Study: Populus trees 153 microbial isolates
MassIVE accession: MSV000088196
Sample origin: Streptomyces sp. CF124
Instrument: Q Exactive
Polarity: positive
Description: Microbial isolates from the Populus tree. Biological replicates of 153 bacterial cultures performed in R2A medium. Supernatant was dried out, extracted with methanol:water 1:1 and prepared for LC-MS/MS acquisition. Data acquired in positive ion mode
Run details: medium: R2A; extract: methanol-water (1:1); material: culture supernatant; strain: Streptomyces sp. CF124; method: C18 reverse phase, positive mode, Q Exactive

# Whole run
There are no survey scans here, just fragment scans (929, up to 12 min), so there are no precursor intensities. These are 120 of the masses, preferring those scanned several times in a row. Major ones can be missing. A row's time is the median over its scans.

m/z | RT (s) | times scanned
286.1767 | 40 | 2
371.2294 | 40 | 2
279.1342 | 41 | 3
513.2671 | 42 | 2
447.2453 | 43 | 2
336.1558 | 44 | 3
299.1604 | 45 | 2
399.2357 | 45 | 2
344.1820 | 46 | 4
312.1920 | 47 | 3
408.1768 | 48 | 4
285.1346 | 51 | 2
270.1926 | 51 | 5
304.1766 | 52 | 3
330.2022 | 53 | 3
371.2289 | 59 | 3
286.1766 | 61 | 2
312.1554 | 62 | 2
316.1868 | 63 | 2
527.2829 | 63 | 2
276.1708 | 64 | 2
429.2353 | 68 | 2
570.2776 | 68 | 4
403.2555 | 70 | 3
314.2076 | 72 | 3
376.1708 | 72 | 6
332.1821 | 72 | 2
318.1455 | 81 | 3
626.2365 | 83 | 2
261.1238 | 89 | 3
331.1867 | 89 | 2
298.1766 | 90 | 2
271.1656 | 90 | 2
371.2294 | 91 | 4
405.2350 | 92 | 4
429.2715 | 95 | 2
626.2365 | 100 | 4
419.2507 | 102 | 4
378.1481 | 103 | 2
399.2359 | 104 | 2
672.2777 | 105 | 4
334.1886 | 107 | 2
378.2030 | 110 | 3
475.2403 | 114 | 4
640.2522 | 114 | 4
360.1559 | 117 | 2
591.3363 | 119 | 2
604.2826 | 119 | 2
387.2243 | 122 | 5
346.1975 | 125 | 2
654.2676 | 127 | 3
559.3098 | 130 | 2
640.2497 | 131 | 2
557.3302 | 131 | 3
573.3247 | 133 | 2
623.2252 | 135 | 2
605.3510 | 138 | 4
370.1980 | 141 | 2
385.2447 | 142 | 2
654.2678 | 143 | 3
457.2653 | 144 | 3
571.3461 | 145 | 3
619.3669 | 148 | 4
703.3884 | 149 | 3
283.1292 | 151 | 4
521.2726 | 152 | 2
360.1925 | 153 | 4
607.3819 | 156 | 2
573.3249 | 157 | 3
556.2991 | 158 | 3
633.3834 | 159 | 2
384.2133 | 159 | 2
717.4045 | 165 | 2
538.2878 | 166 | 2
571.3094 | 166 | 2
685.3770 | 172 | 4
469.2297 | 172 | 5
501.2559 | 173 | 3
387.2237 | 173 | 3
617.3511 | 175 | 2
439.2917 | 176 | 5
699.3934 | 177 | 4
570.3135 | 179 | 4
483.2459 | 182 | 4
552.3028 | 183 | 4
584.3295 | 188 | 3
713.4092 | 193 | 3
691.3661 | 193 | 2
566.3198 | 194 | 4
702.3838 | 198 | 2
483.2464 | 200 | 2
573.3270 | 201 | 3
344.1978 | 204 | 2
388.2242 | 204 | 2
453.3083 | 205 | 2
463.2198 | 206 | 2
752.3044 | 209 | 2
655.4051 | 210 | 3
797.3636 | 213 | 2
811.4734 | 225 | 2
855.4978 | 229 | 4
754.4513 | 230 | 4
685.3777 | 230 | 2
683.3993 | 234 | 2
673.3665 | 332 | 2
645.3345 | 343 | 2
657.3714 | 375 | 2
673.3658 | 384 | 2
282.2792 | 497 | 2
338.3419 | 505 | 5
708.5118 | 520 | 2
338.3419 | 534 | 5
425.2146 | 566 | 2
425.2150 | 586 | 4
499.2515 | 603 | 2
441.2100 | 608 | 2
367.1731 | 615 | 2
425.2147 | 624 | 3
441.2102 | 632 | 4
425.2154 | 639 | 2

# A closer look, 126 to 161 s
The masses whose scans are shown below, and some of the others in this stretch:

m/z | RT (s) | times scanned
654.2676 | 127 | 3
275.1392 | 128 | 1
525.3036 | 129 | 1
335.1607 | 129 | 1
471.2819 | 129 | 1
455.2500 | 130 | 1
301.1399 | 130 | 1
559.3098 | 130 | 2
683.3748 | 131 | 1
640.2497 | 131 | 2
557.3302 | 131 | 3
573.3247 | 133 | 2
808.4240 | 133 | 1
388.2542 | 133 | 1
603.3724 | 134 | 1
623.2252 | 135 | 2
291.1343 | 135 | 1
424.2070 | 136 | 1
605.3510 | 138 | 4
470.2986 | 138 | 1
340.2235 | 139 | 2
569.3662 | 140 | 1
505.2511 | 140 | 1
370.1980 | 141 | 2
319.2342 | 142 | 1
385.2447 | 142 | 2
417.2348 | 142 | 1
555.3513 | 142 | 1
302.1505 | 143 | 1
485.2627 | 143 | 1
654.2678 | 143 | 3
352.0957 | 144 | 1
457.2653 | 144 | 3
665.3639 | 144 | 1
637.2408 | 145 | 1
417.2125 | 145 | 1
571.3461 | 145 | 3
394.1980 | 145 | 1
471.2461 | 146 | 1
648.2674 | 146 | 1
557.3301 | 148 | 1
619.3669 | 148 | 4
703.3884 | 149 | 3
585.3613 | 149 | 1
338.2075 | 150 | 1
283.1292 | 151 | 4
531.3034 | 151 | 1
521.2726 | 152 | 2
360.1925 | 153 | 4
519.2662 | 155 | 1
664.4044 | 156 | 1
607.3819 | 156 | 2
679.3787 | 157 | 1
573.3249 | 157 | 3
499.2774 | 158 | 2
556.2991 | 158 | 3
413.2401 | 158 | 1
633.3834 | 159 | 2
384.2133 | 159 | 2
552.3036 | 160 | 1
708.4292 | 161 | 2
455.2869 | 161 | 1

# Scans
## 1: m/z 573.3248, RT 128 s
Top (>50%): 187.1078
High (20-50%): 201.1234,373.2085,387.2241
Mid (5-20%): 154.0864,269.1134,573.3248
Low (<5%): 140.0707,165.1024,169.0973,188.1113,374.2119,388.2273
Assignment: Peaks explained: 387.2241 C17H31N4O6+, 373.2085 C16H29N4O6+, 269.1134 C12H17N2O5+, 187.1078 C8H15N2O3+, 154.0864 C8H12NO2+, 140.0707 C7H10NO2+. [M+H]+ of 1,11,21-trihydroxy-1,6,11,16,21,26-hexazacyclohentriacontane-2,5,12,15,22,25-hexone (C25H44N6O9); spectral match. O=C1CCC(=O)N(O)CCCCNC(=O)CCC(=O)N(O)CCCCNC(=O)CCC(=O)N(O)CCCCCN1

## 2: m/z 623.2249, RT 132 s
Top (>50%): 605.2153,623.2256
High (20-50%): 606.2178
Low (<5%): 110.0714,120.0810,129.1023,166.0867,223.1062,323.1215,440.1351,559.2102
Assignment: Tentative formulas, best first: C30H35ClF3N4O5+ 0.15. Neutral losses: H2O to 605.2153.

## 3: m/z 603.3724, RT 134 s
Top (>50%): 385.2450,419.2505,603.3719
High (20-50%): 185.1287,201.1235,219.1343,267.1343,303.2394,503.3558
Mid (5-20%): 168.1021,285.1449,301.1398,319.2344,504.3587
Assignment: Peaks explained: 503.3558 C23H47N6O6+, 419.2505 C18H35N4O7+, 385.2450 C18H33N4O5+, 303.2394 C14H31N4O3+. Likely formula C27H50N6O9 ([M+H]+, ion C27H51N6O9+). Estimated probability 0.99.
Possible structures for C27H50N6O9 [M+H]+ (probability):
- 12% NCCCCCNC(=O)CCC(=O)N(O)CCCCCNC(=O)CCC(=O)N(O)CCCCCNC(=O)CCC(=O)O (in silico)
- 88% not listed

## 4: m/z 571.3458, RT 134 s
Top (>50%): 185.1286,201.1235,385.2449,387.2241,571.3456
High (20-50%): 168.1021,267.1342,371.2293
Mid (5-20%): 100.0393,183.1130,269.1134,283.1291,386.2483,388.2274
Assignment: Assigned ions: 387.2241 C17H31N4O6+, 385.2449 C18H33N4O5+, 267.1342 C13H19N2O4+, 185.1286 C9H17N2O2+. Likely formula C26H46N6O8 ([M+H]+, ion C26H47N6O8+). Estimated probability 0.96.

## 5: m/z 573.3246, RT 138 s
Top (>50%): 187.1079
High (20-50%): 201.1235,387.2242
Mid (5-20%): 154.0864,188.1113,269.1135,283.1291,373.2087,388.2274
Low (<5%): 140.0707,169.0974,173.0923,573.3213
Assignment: Fragment formulas: 387.2242 C17H31N4O6+, 373.2087 C16H29N4O6+, 269.1135 C12H17N2O5+, 187.1079 C8H15N2O3+. Putatively 1,11,21-trihydroxy-1,6,11,16,21,26-hexazacyclohentriacontane-2,5,12,15,22,25-hexone (C25H44N6O9, [M+H]+): C1CC(=O)NCCCCN(O)C(=O)CCC(=O)NCCCCN(O)C(=O)CCC(=O)NCCCCCN(O)C1=O

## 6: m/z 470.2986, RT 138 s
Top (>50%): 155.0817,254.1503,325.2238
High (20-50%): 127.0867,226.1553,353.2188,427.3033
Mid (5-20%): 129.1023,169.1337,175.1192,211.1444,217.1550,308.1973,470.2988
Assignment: Fragment formulas: 353.2188 C17H29N4O4+, 325.2238 C16H29N4O3+, 254.1503 C12H20N3O3+, 226.1553 C11H20N3O2+, 155.0817 C7H11N2O2+, 127.0867 C6H11N2O+. Likely formula C22H39N5O6 ([M+H]+, ion C22H40N5O6+). Estimated probability 0.90.
Possible structures for C22H39N5O6 [M+H]+ (probability):
- 12% CC(C)C(NC(=O)C(NC(=O)C(NC(=O)C1CCCN1C(=O)CN)C(C)C)C(C)C)C(=O)O (in silico)
- 88% not listed

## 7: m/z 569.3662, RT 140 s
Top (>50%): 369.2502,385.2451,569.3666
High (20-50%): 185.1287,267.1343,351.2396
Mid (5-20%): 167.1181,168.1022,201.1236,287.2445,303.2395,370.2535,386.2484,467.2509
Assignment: Assigned product ions: 385.2451 C18H33N4O5+, 369.2502 C18H33N4O4+, 267.1343 C13H19N2O4+. Likely formula C27H48N6O7 ([M+H]+, ion C27H49N6O7+). Estimated probability 0.90.

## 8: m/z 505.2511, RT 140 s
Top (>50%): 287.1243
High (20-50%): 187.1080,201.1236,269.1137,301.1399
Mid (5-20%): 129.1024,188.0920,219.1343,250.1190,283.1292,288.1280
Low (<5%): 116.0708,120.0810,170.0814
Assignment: Tentative formulas, best first: C21H37N4O10+ 0.30. By mass alone: 129.1024 C6H13N2O+.

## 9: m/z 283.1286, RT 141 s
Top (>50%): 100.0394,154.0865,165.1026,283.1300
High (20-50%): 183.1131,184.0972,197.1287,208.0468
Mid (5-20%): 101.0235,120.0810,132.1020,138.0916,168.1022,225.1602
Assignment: Assigned ions: 197.1287 C10H17N2O2+, 184.0972 C9H14NO3+, 183.1131 C9H15N2O2+, 165.1026 C9H13N2O+, 154.0865 C8H12NO2+, 100.0394 C4H6NO2+. The ion is C13H19N2O5+. Estimated probability 0.97.

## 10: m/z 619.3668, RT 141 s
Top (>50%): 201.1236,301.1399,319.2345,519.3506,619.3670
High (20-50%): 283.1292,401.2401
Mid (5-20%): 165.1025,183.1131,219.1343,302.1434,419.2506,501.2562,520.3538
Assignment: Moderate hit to Desferrioxamine G1, C(CCCNC(=O)CCC(=O)N(O)CCCCCNC(=O)CCC(=O)N(O)CCCCCN)CN(O)C(=O)CCC(=O)O; C27H50N6O10 as [M+H]+. The formula is firmer than the structure.

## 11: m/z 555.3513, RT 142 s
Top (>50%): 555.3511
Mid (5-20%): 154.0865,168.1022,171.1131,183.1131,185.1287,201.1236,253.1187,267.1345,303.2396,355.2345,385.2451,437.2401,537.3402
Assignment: Likely formula C26H46N6O7 ([M+H]+, ion C26H47N6O7+). Estimated probability 0.95.

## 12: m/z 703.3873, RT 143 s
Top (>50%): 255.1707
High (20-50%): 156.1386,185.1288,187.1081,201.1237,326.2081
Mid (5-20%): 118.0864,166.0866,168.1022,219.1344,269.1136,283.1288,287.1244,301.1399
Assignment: By mass alone: 168.1022 C9H14NO2+, 166.0866 C9H12NO2+, 156.1386 C9H18NO+, 118.0864 C5H12NO2+.

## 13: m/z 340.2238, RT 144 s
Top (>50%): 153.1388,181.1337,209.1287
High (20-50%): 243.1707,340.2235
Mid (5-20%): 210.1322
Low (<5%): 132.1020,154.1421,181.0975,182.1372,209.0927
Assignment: Assigned product ions: 209.1287 C11H17N2O2+, 181.1337 C10H17N2O+, 153.1388 C9H17N2+. Likely formula C17H29N3O4 ([M+H]+, ion C17H30N3O4+). Estimated probability 0.98.

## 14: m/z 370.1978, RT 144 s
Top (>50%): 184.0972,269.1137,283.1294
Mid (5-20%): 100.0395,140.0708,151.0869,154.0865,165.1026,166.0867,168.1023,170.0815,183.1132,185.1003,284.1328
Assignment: Tentative formulas, best first: C17H28N3O6+ 0.58. The first would be C17H27N3O6 as [M+H]+. Under C17H28N3O6+: peaks explained: 283.1294 C13H19N2O5+, 269.1137 C12H17N2O5+, 184.0972 C9H14NO3+, 170.0815 C8H12NO3+.

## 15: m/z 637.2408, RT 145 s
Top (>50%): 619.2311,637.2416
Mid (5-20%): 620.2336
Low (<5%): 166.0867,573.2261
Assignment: Neutral losses: H2O to 619.2311.

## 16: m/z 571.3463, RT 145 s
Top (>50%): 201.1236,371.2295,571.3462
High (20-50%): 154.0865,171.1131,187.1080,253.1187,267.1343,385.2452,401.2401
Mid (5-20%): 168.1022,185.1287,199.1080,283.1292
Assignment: Peaks explained: 401.2401 C18H33N4O6+, 371.2295 C17H31N4O5+, 253.1187 C12H17N2O4+, 171.1131 C8H15N2O2+. Likely formula C26H46N6O8 ([M+H]+, ion C26H47N6O8+). Estimated probability 0.97.

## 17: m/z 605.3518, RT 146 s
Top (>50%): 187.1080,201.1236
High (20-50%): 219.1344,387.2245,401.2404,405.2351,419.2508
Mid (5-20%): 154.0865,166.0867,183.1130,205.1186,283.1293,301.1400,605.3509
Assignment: Assigned product ions: 419.2508 C18H35N4O7+, 405.2351 C17H33N4O7+, 387.2245 C17H31N4O6+, 187.1080 C8H15N2O3+. Tentatively NCCCCCN(O)C(=O)CCC(=O)NCCCCCN(O)C(=O)CCC(=O)NCCCCN(O)C(=O)CCC(=O)O or a related isomer (C26H48N6O10, [M+H]+). Estimated probability 0.52.
Possible structures for C26H48N6O10 [M+H]+ (probability):
- 31% NCCCCCN(O)C(=O)CCC(=O)NCCCCCN(O)C(=O)CCC(=O)NCCCCN(O)C(=O)CCC(=O)O
- 16% NCCCCCN(O)C(=O)CCC(=O)NCCCCN(O)C(=O)CCC(=O)NCCCCCN(O)C(=O)CCC(=O)O
- 13% NCCCCN(O)C(=O)CCC(=O)NCCCCCN(O)C(=O)CCC(=O)NCCCCCN(O)C(=O)CCC(=O)O
- 40% not listed

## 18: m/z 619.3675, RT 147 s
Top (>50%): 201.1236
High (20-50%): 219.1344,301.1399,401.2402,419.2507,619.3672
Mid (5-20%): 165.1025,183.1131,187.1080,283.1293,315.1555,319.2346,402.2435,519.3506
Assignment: Assigned product ions: 419.2507 C18H35N4O7+, 401.2402 C18H33N4O6+. Likely formula C27H50N6O10 ([M+H]+, ion C27H51N6O10+). Estimated probability 0.92. Class: Fatty Acyls.

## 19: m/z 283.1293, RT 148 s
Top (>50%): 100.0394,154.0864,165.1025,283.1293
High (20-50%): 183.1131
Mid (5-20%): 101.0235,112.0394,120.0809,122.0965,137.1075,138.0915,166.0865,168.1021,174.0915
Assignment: Fragment formulas: 165.1025 C9H13N2O+, 154.0864 C8H12NO2+, 100.0394 C4H6NO2+. The ion is C13H19N2O5+. Estimated probability 0.97.

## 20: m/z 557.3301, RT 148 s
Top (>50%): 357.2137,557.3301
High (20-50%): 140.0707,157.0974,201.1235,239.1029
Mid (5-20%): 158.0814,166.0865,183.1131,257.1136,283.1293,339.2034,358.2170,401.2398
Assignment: Likely formula C25H44N6O8 ([M+H]+, ion C25H45N6O8+). Estimated probability 0.98. Class: Macrolactams.

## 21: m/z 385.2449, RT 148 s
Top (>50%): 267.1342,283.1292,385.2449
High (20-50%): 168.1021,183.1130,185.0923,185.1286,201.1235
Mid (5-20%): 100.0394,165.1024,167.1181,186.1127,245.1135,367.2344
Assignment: Assigned ions: 283.1292 C13H19N2O5+, 267.1342 C13H19N2O4+, 168.1021 C9H14NO2+. The ion is C18H33N4O5+. May be an in-source fragment. Estimated probability 0.98.

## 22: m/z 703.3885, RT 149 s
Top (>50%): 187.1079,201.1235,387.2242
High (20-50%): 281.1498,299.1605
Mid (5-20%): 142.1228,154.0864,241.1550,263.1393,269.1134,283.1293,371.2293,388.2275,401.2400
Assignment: By mass alone: 154.0864 C8H12NO2+, 142.1228 C8H16NO+.

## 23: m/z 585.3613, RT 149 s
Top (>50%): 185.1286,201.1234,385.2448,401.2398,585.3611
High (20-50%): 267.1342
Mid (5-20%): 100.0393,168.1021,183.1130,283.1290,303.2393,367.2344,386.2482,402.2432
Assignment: Assigned product ions: 401.2398 C18H33N4O6+, 385.2448 C18H33N4O5+, 283.1290 C13H19N2O5+, 267.1342 C13H19N2O4+, 185.1286 C9H17N2O2+, 168.1021 C9H14NO2+. C27H48N6O8, [M+H]+: dehydroxynocardamine or an isomer (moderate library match). C1(=O)CCC(=O)NCCCCCNC(=O)CCC(=O)NCCCCCN(O)C(=O)CCC(=O)NCCCCCN1O

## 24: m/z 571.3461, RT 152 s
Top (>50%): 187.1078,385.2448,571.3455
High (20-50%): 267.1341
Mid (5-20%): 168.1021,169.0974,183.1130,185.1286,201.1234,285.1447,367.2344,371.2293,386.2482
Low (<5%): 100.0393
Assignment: Fragment formulas: 385.2448 C18H33N4O5+, 285.1447 C13H21N2O5+, 267.1341 C13H19N2O4+, 187.1078 C8H15N2O3+, 185.1286 C9H17N2O2+, 168.1021 C9H14NO2+. Likely formula C26H46N6O8 ([M+H]+, ion C26H47N6O8+). Estimated probability 0.99.

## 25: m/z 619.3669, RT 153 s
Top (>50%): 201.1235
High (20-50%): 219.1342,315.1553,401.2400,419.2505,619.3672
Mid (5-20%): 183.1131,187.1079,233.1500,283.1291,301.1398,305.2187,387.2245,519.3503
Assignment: Fragments: 419.2505 C18H35N4O7+, 401.2400 C18H33N4O6+. Likely formula C27H50N6O10 ([M+H]+, ion C27H51N6O10+). Estimated probability 0.90.

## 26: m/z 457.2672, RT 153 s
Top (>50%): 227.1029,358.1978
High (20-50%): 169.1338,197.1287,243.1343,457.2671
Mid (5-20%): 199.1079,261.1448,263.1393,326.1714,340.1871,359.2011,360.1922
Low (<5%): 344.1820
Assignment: Likely formula C21H36N4O7 ([M+H]+, ion C21H37N4O7+). Estimated probability 0.99.

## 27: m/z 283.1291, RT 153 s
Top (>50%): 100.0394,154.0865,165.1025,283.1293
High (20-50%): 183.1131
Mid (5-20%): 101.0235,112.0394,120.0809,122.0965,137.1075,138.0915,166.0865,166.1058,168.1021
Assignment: Assigned product ions: 183.1131 C9H15N2O2+, 165.1025 C9H13N2O+, 154.0865 C8H12NO2+, 138.0915 C8H12NO+, 101.0235 C4H5O3+, 100.0394 C4H6NO2+. The ion is C13H19N2O5+. May be an in-source fragment. Estimated probability 0.97.

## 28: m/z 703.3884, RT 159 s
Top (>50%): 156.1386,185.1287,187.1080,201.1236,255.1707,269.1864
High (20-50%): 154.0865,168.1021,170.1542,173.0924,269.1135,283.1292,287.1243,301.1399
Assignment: By mass alone: 173.0924 C7H13N2O3+, 170.1542 C10H20NO+, 168.1021 C9H14NO2+, 156.1386 C9H18NO+, 154.0865 C8H12NO2+.

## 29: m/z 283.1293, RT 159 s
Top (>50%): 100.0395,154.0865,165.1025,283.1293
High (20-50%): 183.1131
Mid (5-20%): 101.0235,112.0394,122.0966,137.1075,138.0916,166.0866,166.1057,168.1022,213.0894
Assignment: Fragment formulas: 183.1131 C9H15N2O2+, 165.1025 C9H13N2O+, 154.0865 C8H12NO2+, 138.0916 C8H12NO+, 101.0235 C4H5O3+, 100.0395 C4H6NO2+. The ion is C13H19N2O5+. Estimated probability 0.97.

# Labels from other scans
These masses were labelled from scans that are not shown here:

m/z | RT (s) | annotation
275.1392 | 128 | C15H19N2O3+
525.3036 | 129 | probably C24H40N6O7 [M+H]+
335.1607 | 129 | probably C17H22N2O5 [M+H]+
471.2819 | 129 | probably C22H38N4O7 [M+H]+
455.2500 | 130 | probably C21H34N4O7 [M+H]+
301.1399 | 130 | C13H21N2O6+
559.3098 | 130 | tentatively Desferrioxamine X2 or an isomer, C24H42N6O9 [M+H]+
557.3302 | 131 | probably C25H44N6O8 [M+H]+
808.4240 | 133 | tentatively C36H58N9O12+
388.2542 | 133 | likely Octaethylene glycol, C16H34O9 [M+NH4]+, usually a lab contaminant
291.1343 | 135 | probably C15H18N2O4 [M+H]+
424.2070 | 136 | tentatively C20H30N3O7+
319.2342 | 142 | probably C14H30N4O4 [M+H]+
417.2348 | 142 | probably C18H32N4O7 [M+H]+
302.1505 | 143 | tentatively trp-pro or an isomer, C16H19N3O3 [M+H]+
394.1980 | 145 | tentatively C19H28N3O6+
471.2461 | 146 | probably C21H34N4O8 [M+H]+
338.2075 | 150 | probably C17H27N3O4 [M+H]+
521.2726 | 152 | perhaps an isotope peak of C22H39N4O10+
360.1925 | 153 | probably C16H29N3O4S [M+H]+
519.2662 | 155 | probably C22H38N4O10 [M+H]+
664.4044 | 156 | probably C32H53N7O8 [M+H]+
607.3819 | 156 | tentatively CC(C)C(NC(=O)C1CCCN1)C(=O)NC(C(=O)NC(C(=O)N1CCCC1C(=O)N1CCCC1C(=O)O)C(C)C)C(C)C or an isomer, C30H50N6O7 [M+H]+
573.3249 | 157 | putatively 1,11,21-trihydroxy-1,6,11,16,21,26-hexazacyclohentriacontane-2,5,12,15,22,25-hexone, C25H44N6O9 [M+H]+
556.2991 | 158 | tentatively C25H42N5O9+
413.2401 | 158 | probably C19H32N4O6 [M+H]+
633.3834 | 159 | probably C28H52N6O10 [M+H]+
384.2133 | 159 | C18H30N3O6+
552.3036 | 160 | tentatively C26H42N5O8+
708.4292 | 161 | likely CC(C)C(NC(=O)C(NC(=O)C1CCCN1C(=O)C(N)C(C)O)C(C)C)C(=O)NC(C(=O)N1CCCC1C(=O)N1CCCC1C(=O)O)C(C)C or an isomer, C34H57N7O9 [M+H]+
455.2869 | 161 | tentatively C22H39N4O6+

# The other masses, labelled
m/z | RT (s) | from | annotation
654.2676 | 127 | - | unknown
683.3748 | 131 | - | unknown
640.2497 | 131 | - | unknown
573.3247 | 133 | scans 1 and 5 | putatively 1,11,21-trihydroxy-1,6,11,16,21,26-hexazacyclohentriacontane-2,5,12,15,22,25-hexone, C25H44N6O9 [M+H]+
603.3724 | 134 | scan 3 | probably C27H50N6O9 [M+H]+
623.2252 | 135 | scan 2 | unknown
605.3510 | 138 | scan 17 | tentatively NCCCCCN(O)C(=O)CCC(=O)NCCCCCN(O)C(=O)CCC(=O)NCCCCN(O)C(=O)CCC(=O)O or an isomer, C26H48N6O10 [M+H]+
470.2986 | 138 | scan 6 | probably C22H39N5O6 [M+H]+
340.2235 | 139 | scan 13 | probably C17H29N3O4 [M+H]+
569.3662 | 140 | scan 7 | probably C27H48N6O7 [M+H]+
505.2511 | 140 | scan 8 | unknown
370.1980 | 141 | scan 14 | unknown
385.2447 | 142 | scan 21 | C18H33N4O5+
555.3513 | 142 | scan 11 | probably C26H46N6O7 [M+H]+
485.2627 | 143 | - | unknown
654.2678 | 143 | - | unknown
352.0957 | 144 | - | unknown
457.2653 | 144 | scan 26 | probably C21H36N4O7 [M+H]+
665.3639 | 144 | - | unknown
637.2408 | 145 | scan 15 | unknown
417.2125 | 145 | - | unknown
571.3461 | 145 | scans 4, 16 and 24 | probably C26H46N6O8 [M+H]+
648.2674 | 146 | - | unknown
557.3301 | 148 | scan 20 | probably C25H44N6O8 [M+H]+
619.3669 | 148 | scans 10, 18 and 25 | tentatively Desferrioxamine G1 or an isomer, C27H50N6O10 [M+H]+
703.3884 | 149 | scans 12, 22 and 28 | unknown
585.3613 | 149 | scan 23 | tentatively dehydroxynocardamine or an isomer, C27H48N6O8 [M+H]+
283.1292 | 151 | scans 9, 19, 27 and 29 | C13H19N2O5+
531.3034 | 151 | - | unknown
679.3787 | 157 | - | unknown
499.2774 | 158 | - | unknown